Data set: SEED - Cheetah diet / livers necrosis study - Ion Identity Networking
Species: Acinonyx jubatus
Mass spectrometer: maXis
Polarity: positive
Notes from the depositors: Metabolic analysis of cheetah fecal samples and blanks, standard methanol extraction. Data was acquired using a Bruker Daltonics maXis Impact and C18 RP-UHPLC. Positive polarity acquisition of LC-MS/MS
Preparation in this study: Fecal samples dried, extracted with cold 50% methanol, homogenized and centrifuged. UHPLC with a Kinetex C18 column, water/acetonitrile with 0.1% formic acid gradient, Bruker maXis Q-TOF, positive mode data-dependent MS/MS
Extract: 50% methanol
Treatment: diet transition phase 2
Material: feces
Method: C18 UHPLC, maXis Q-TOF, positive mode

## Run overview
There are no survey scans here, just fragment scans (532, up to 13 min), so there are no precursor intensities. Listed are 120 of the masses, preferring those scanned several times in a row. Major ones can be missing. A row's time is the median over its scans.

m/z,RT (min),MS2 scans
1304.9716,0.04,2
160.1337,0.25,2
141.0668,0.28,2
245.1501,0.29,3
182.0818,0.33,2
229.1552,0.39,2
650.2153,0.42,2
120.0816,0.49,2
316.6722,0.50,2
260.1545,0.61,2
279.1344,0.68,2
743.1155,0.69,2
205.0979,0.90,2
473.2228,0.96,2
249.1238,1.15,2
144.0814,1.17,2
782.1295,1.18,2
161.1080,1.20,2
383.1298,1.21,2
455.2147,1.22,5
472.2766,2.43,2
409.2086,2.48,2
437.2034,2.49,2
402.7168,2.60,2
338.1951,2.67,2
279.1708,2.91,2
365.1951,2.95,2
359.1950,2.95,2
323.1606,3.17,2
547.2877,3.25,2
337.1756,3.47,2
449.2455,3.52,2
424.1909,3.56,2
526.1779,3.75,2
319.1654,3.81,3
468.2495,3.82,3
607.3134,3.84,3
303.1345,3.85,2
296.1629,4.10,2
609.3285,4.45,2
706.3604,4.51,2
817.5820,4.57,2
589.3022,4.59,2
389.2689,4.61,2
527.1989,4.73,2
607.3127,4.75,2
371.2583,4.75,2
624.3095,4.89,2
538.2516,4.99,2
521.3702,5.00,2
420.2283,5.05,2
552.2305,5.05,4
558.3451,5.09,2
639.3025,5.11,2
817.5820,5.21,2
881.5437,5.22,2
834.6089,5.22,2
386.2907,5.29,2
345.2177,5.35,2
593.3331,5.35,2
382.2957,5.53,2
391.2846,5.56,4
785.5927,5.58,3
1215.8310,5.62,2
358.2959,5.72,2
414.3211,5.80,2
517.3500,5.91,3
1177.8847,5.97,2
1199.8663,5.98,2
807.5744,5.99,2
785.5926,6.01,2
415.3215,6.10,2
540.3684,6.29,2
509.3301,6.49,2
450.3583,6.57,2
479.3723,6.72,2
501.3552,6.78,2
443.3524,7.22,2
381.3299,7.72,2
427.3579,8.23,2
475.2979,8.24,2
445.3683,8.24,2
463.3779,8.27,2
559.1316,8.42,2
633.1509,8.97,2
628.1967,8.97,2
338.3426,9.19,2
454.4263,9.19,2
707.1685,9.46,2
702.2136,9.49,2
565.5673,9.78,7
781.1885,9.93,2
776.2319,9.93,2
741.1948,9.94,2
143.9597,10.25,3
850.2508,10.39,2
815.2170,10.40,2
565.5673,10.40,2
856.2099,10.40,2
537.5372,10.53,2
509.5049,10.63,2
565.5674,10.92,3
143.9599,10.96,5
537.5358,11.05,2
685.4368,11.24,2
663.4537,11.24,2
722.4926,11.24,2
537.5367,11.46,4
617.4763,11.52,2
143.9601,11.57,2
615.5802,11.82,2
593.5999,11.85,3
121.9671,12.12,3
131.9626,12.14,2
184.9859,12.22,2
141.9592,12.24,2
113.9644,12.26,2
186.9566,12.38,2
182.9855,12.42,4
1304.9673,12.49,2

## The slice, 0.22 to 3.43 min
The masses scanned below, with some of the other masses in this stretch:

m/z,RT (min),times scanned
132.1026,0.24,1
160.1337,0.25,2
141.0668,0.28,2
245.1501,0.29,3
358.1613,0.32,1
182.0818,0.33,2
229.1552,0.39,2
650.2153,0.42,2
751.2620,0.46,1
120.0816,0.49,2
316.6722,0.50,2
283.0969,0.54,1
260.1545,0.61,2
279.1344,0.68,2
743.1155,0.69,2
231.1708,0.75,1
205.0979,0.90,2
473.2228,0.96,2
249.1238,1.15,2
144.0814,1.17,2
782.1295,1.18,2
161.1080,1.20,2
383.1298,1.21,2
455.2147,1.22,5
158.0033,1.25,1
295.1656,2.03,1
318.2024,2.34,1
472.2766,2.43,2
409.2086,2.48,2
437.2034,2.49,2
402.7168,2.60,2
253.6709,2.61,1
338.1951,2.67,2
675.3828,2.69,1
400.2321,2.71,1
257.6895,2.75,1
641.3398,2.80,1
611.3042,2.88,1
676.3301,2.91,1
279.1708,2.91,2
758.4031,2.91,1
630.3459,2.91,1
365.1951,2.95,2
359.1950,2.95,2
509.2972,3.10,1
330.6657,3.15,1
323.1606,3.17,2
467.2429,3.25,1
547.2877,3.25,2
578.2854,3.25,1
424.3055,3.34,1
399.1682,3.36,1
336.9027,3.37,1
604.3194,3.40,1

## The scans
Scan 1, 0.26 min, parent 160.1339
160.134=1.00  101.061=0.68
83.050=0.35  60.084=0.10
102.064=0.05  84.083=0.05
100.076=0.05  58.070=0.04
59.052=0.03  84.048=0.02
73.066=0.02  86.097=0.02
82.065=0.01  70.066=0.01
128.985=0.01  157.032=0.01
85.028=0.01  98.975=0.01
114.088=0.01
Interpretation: Best ion formula, uncertain: C8H18NO2+. This scan alone may not settle the call. (p = 0.82).
Fragment ions: 83.050 C5H7O+ | 100.076 C5H10NO+ (C3H8O lost) | 101.061 C5H9O2+ (C3H9N lost) | 160.134 precursor

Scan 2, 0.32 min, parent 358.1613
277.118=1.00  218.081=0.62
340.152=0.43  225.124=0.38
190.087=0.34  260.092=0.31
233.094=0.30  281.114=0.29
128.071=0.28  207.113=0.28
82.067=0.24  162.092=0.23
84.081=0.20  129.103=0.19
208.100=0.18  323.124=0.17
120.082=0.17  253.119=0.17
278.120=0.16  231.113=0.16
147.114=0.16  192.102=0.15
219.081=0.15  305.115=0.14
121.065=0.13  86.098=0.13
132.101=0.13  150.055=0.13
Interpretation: Likely formula C15H23N3O7 ([M+H]+, ion C15H24N3O7+). (p = 0.73). Class: Carboxylic acids and derivatives.
Fragment ions: 84.081 C5H10N+ | 121.065 C8H9O+ | 128.071 C6H10NO2+ | 129.103 C6H13N2O+ | 147.114 C6H15N2O2+ | 150.055 C8H8NO2+ | 162.092 C10H12NO+ (C5H12N2O6 lost) | 190.087 C11H12NO2+ (C4H12N2O5 lost) | 208.100 C14H12N2+• | 218.081 C12H12NO3+ | 225.124 C11H17N2O3+ (C4H7NO4 lost) | 231.113 C13H15N2O2+ | 233.094 C12H13N2O3+ | 253.119 C12H17N2O4+ (C3H7NO3 lost) | 260.092 C14H14NO4+ | 277.118 C14H17N2O4+ | 281.114 C13H17N2O5+ (C2H7NO2 lost) | 305.115 C15H17N2O5+ (2 H2O + NH3 lost) | 323.124 C15H19N2O6+ (H2O + NH3 lost) | 340.152 C15H22N3O6+ (H2O lost)

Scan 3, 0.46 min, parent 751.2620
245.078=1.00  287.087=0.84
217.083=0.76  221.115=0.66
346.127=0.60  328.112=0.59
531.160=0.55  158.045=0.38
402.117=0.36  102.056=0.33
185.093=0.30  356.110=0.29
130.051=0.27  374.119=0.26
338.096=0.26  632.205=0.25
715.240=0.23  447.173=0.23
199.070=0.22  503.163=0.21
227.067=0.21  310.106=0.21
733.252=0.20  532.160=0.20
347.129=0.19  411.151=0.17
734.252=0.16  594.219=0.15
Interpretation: Mass differences fit H2O to 733.252. Low-mass fragments fit 130.051 C5H8NO3+, 102.056 C4H8NO2+.

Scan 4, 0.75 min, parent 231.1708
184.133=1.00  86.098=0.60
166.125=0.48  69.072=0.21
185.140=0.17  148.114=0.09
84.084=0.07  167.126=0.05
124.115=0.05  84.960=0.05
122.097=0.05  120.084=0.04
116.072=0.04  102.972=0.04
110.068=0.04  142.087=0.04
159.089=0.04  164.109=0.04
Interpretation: Composition C11H23N2O3+; not identified further. This scan alone may not settle the call. Some main peaks are unassigned, so the spectrum may be mixed.

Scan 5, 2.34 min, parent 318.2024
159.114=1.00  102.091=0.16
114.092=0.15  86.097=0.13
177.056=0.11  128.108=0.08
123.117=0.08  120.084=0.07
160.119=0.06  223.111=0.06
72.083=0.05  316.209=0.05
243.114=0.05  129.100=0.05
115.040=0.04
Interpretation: Likely formula C14H27N3O5 ([M+H]+, ion C14H28N3O5+). (p = 0.96). Class: Carboxylic acids and derivatives.
Fragment ions: 86.097 C5H12N+ | 102.091 C5H12NO+ | 114.092 C6H12NO+ | 115.040 C5H7O3+ | 123.117 C9H15+ (C5H13N3O5 lost) | 128.108 C7H14NO+ (C7H14N2O4 lost) | 159.114 C7H15N2O2+ (C7H13NO3 lost)
Possible structures for C14H27N3O5 [M+H]+ (probability): Ser-Val-Leu, CC(C)CC(NC(=O)C(NC(=O)C(N)CO)C(C)C)C(=O)O: 0.14 | Ser-Val-Ile, CCC(C)C(NC(=O)C(NC(=O)C(N)CO)C(C)C)C(=O)O: 0.07 | none of these: 0.79

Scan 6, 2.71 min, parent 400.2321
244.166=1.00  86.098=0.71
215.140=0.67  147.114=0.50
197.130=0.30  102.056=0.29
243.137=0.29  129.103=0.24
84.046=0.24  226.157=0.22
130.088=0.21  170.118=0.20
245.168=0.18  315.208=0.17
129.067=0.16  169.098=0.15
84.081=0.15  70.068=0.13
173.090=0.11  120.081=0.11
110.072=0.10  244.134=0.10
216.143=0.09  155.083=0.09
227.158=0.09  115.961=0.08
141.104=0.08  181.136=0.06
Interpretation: Low-mass fragments fit 169.098 C8H13N2O2+, 130.088 C6H12NO2+, 129.103 C6H13N2O+, 120.081 C8H10N+, 102.056 C4H8NO2+, 84.081 C5H10N+.

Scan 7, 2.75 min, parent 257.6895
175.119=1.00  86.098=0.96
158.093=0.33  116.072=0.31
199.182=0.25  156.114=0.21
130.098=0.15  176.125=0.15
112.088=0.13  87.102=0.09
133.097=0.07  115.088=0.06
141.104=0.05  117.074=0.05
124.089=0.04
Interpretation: No confident match or formula.

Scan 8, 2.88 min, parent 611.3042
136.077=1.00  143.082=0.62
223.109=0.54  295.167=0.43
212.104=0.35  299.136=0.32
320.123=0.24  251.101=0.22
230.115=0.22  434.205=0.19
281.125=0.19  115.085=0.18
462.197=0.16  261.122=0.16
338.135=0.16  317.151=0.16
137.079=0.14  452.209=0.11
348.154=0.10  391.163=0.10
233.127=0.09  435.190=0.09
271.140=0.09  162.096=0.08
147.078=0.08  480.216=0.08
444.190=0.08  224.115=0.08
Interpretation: Likely formula C27H42N6O10 ([M+H]+, ion C27H43N6O10+). (p = 0.94).
Fragment ions: 136.077 C8H10NO+ | 143.082 C6H11N2O2+ | 147.078 C5H11N2O3+ | 212.104 C9H14N3O3+ | 223.109 C11H15N2O3+ | 230.115 C9H16N3O4+ | 317.151 C17H21N2O4+ | 435.190 C20H27N4O7+ (C7H16N2O3 lost) | 444.190 C20H30NO10+ (C7H13N5 lost) | 462.197 C18H30N4O10+• | 480.216 C26H30N3O6+
Possible structures for C27H42N6O10 [M+H]+ (probability): CC(C)CC(NC(=O)C(Cc1ccc(O)cc1)NC(=O)C(CO)NC(=O)C(CO)NC(=O)C(C)NC(=O)C(C)N)C(=O)O (in silico): 0.10 | CCC(C)C(NC(=O)C(Cc1ccc(O)cc1)NC(=O)C(CO)NC(=O)C(CO)NC(=O)C(C)NC(=O)C(C)N)C(=O)O (in silico): 0.05 | none of these: 0.85

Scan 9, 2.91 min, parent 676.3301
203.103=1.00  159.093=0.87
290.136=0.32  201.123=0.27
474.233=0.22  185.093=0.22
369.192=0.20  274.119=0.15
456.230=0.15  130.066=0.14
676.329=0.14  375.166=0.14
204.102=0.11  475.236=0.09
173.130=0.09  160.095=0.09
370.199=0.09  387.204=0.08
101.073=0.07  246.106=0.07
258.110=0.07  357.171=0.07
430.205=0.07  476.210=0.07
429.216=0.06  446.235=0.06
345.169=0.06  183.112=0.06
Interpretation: Likely formula C31H45N7O10 ([M+H]+, ion C31H46N7O10+). (p = 0.98).
Fragment ions: 130.066 C9H8N+ | 159.093 C10H11N2+ | 173.130 C8H17N2O2+ | 185.093 C8H13N2O3+ | 203.103 C8H15N2O4+ | 204.102 C12H14NO2+ | 274.119 C14H16N3O3+ | 345.169 C16H21N6O3+ | 369.192 C19H29O7+ | 429.216 C22H29N4O5+ | 430.205 C16H28N7O7+ | 456.230 C28H30N3O3+ | 474.233 C18H32N7O8+ | 676.329 precursor
Possible structures for C31H45N7O10 [M+H]+ (probability): CC(C)C(N)C(=O)NC(C(=O)NC(Cc1c[nH]c2ccccc12)C(=O)NC(CO)C(=O)N1CCCC1C(=O)NC(CO)C(=O)O)C(C)O (in silico): 0.19 | none of these: 0.81

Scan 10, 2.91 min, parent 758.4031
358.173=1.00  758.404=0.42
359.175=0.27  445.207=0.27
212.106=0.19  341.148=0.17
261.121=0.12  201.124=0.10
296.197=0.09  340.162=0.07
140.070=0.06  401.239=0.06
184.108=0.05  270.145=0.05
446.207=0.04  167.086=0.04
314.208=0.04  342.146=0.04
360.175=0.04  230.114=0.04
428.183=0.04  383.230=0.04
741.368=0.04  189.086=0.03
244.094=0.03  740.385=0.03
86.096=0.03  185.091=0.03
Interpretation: Best ion formula, uncertain: C32H56N9O12+. (p = 0.67).
Fragment ions: 167.086 C13H11+ | 201.124 C9H17N2O3+ | 212.106 C11H16O4+• | 296.197 C11H22N9O+ | 758.404 precursor

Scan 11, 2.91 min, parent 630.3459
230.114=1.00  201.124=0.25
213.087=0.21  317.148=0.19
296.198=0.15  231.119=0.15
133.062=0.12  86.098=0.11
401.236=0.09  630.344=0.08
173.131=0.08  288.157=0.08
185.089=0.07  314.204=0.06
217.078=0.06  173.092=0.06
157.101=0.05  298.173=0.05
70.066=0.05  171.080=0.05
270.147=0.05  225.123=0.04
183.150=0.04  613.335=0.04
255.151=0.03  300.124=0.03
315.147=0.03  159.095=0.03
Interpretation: Likely formula C27H47N7O10 ([M+H]+, ion C27H48N7O10+). (p = 0.95).
Fragment ions: 70.066 C4H8N+ | 86.098 C5H12N+ | 133.062 C4H9N2O3+ | 201.124 C9H17N2O3+ | 213.087 C7H11N5O3+• | 217.078 C15H9N2+ | 230.114 C9H16N3O4+ | 288.157 C12H22N3O5+ | 296.198 C15H26N3O3+ | 298.173 C9H24N5O6+ | 314.204 C10H28N5O6+ | 317.148 C12H21N4O6+ | 630.344 precursor

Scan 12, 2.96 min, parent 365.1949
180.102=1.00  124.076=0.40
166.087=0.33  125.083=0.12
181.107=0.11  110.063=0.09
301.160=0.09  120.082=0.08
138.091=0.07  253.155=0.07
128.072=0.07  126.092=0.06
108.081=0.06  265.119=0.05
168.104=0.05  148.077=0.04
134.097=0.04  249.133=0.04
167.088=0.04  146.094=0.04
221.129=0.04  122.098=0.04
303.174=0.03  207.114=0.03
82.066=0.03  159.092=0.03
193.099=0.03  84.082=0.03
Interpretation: Low-mass fragments fit 126.092 C7H12NO+, 124.076 C7H10NO+, 108.081 C7H10N+.

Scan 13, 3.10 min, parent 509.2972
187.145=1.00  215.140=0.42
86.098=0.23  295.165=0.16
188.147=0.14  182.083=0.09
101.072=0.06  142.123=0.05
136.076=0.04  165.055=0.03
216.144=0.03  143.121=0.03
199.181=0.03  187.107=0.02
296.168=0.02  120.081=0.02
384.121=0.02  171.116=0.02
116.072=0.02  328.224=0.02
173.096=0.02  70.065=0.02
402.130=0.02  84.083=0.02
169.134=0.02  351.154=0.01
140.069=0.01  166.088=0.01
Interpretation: Likely formula C25H40N4O7 ([M+H]+, ion C25H41N4O7+). (p = 0.98).
Fragment ions: 101.072 C4H9N2O+ | 136.076 C8H10NO+ | 142.123 C8H16NO+ | 187.145 C9H19N2O2+ | 215.140 C10H19N2O3+
Possible structures for C25H40N4O7 [M+H]+ (probability): CCC(C)C(NC(=O)C(N)C(C)O)C(=O)NC(CC(C)C)C(=O)NC(Cc1ccc(O)cc1)C(=O)O (in silico): 0.07 | CC(C)CC(NC(=O)C(CC(C)C)NC(=O)C(N)C(C)O)C(=O)NC(Cc1ccc(O)cc1)C(=O)O (in silico): 0.04 | none of these: 0.89

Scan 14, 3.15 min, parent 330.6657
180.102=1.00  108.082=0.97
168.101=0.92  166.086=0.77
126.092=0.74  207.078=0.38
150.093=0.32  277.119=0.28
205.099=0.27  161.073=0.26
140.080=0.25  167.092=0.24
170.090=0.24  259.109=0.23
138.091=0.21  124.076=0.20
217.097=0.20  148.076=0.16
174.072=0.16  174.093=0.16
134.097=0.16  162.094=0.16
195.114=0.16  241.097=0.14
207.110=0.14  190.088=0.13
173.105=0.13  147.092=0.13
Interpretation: Low-mass fragments fit 126.092 C7H12NO+, 108.082 C7H10N+.

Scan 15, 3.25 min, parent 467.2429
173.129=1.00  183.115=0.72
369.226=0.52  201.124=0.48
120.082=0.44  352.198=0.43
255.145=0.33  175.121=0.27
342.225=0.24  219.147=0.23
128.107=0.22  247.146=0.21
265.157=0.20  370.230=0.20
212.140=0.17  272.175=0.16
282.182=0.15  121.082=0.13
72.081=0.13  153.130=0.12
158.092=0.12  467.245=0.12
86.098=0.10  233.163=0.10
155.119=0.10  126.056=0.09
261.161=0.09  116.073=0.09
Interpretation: Likely formula C20H38N2O8S ([M+H]+, ion C20H39N2O8S+). This scan alone may not settle the call. (p = 0.83).
Fragment ions: 72.081 C4H10N+ | 120.082 C8H10N+ | 126.056 C6H8NO2+ | 128.107 C7H14NO+ | 155.119 C8H15N2O+ | 173.129 C8H17N2O2+ | 201.124 C9H17N2O3+ | 247.146 C14H19N2O2+ | 255.145 C10H23O7+ | 352.198 C15H30NO8+ (C5H9NS lost) | 369.226 C15H33N2O8+ (C5H6S lost) | 467.245 precursor
Possible structures for C20H38N2O8S [M+H]+ (probability): C[N+](C)(C)CC(CC(=O)[O-])OC(=O)CCCCCCCCCC(=O)NCCS(=O)(=O)O (in silico): 0.19 | none of these: 0.81

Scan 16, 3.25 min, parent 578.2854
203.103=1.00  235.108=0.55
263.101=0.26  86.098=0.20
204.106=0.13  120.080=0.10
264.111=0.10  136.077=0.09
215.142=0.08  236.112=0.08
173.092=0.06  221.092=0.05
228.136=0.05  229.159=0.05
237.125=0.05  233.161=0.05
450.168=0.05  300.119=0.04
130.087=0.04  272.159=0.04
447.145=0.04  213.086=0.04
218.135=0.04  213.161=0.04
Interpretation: Likely formula C27H39N5O9 ([M+H]+, ion C27H40N5O9+). (p = 0.96).
Fragment ions: 120.080 C8H10N+ | 130.087 C6H12NO2+ | 203.103 C8H15N2O4+ | 228.136 C10H18N3O3+ | 233.161 C9H21N4O3+ | 235.108 C12H15N2O3+ | 237.125 C12H17N2O3+ | 264.111 C11H14N5O3+ | 272.159 C7H22N5O6+ | 300.119 C12H18N3O6+ | 450.168 C24H24N3O6+
Possible structures for C27H39N5O9 [M+H]+ (probability): CC(C)CC(NC(=O)C(Cc1ccccc1)NC(=O)C(N)CC(=O)O)C(=O)N1CCCC1C(=O)NC(CO)C(=O)O (in silico): 0.11 | CCC(C)C(NC(=O)C(Cc1ccccc1)NC(=O)C(N)CC(=O)O)C(=O)N1CCCC1C(=O)NC(CO)C(=O)O (in silico): 0.07 | none of these: 0.82

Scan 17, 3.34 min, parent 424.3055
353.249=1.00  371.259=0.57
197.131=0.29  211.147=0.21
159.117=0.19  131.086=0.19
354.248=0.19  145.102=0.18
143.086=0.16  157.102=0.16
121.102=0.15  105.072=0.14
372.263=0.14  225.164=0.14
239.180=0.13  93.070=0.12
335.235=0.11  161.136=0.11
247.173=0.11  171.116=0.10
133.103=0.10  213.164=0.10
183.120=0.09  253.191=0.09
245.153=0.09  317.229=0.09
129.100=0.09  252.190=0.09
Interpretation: Likely formula C24H38O5 ([M+NH4]+, ion C24H42NO5+). (p = 0.90).
Fragment ions: 93.070 C7H9+ | 121.102 C9H13+ | 131.086 C10H11+ | 133.103 C10H13+ | 143.086 C11H11+ | 145.102 C11H13+ | 157.102 C12H13+ | 159.117 C12H15+ | 225.164 C17H21+ | 353.249 C24H33O2+ | 371.259 C24H35O3+ (2 H2O + NH3 lost)
Possible structures for C24H38O5 [M+NH4]+ (probability): 3-alpha-7-beta-12-keto, CC(CCC(=O)O)C1CCC2C3C(O)CC4CC(O)CCC4(C)C3CC(=O)C12C: 0.28 | 7-Ketodeoxycholic acid, CC(CCC(=O)O)C1CCC2C3C(=O)CC4CC(O)CCC4(C)C3CC(O)C12C: 0.11 | CC(CCC(=O)O)C1CCC2C3=C(CC(O)C21C)C1(C)CCC(O)CC1CC3O: 0.05 | none of these: 0.56

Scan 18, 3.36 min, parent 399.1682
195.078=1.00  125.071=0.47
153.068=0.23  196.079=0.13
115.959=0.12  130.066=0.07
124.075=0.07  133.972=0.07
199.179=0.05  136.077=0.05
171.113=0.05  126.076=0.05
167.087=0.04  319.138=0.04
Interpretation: Likely formula C20H22N4O5 ([M+H]+, ion C20H23N4O5+). (p = 0.92). Class: Carboxylic acids and derivatives.
Fragment ions: 124.075 C7H10NO+ | 125.071 C6H9N2O+ | 130.066 C9H8N+ | 136.077 C8H10NO+ | 171.113 C8H15N2O2+ | 195.078 C9H11N2O3+
Possible structures for C20H22N4O5 [M+H]+ (probability): O=C(CC1NC(=O)C2CCCN2C1=O)NC(Cc1c[nH]c2ccccc12)C(=O)O (in silico): 0.21 | none of these: 0.79

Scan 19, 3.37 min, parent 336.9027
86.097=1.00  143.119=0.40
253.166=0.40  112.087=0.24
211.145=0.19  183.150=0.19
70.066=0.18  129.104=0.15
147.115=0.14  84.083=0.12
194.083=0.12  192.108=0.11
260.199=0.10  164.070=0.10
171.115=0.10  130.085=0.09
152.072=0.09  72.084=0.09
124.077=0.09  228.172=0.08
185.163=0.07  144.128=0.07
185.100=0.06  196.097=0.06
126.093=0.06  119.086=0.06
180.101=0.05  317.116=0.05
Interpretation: Low-mass fragments fit 129.104 C6H13N2O+, 126.093 C7H12NO+, 119.086 C9H11+, 86.097 C5H12N+, 70.066 C4H8N+.

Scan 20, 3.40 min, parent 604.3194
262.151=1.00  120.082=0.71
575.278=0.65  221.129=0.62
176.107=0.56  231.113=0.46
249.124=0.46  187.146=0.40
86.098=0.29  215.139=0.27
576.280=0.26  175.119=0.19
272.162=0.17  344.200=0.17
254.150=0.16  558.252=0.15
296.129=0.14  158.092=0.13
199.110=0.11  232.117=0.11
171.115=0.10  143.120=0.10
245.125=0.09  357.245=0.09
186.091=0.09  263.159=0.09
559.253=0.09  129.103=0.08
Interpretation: Low-mass fragments fit 129.103 C6H13N2O+, 120.082 C8H10N+.

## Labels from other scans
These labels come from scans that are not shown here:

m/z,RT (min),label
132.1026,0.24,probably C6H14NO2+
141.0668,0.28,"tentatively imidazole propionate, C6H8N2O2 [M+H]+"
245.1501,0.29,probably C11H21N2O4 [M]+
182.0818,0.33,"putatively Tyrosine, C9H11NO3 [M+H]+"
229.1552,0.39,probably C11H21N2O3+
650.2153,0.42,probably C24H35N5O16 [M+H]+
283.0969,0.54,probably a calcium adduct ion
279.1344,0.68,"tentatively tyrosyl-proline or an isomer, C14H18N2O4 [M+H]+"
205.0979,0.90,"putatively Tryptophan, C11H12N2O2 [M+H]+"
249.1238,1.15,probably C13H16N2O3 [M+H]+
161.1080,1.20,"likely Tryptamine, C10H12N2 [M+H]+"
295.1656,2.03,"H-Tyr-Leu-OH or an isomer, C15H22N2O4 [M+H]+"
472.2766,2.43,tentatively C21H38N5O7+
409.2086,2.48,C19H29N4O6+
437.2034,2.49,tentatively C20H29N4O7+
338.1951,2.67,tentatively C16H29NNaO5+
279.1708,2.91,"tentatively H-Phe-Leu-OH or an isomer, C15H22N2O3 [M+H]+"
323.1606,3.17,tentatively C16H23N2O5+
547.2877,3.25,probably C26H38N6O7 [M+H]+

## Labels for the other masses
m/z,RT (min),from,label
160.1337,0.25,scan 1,tentatively C8H18NO2+
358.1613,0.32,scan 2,probably C15H23N3O7 [M+H]+
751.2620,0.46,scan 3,unknown
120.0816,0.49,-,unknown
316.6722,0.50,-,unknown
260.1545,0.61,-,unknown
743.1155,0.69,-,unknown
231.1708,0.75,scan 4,probably C11H23N2O3+ (the spectrum may be mixed)
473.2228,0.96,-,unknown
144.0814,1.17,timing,probably [M+H-NH3]+ of the molecule that gives 161.1080 (likely Tryptamine)
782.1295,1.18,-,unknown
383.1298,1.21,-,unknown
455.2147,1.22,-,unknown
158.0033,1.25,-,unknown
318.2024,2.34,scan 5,probably C14H27N3O5 [M+H]+
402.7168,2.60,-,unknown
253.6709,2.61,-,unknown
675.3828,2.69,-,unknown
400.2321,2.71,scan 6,unknown
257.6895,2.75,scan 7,unknown
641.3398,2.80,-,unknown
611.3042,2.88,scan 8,probably C27H42N6O10 [M+H]+
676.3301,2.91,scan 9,probably C31H45N7O10 [M+H]+
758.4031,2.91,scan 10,tentatively C32H56N9O12+
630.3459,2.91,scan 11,probably C27H47N7O10 [M+H]+
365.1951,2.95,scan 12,unknown
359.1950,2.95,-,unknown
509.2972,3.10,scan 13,probably C25H40N4O7 [M+H]+
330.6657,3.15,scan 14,unknown
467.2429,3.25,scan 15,probably C20H38N2O8S [M+H]+
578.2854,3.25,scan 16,probably C27H39N5O9 [M+H]+
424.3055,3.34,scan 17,probably C24H38O5 [M+NH4]+
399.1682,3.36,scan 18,probably C20H22N4O5 [M+H]+
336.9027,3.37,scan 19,unknown
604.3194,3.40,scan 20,unknown

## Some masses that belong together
- At 1.20 min, 2 masses probably come from one molecule, likely Tryptamine (C10H12N2): 161.1080 [M+H]+ and 144.0814 [M+H-NH3]+.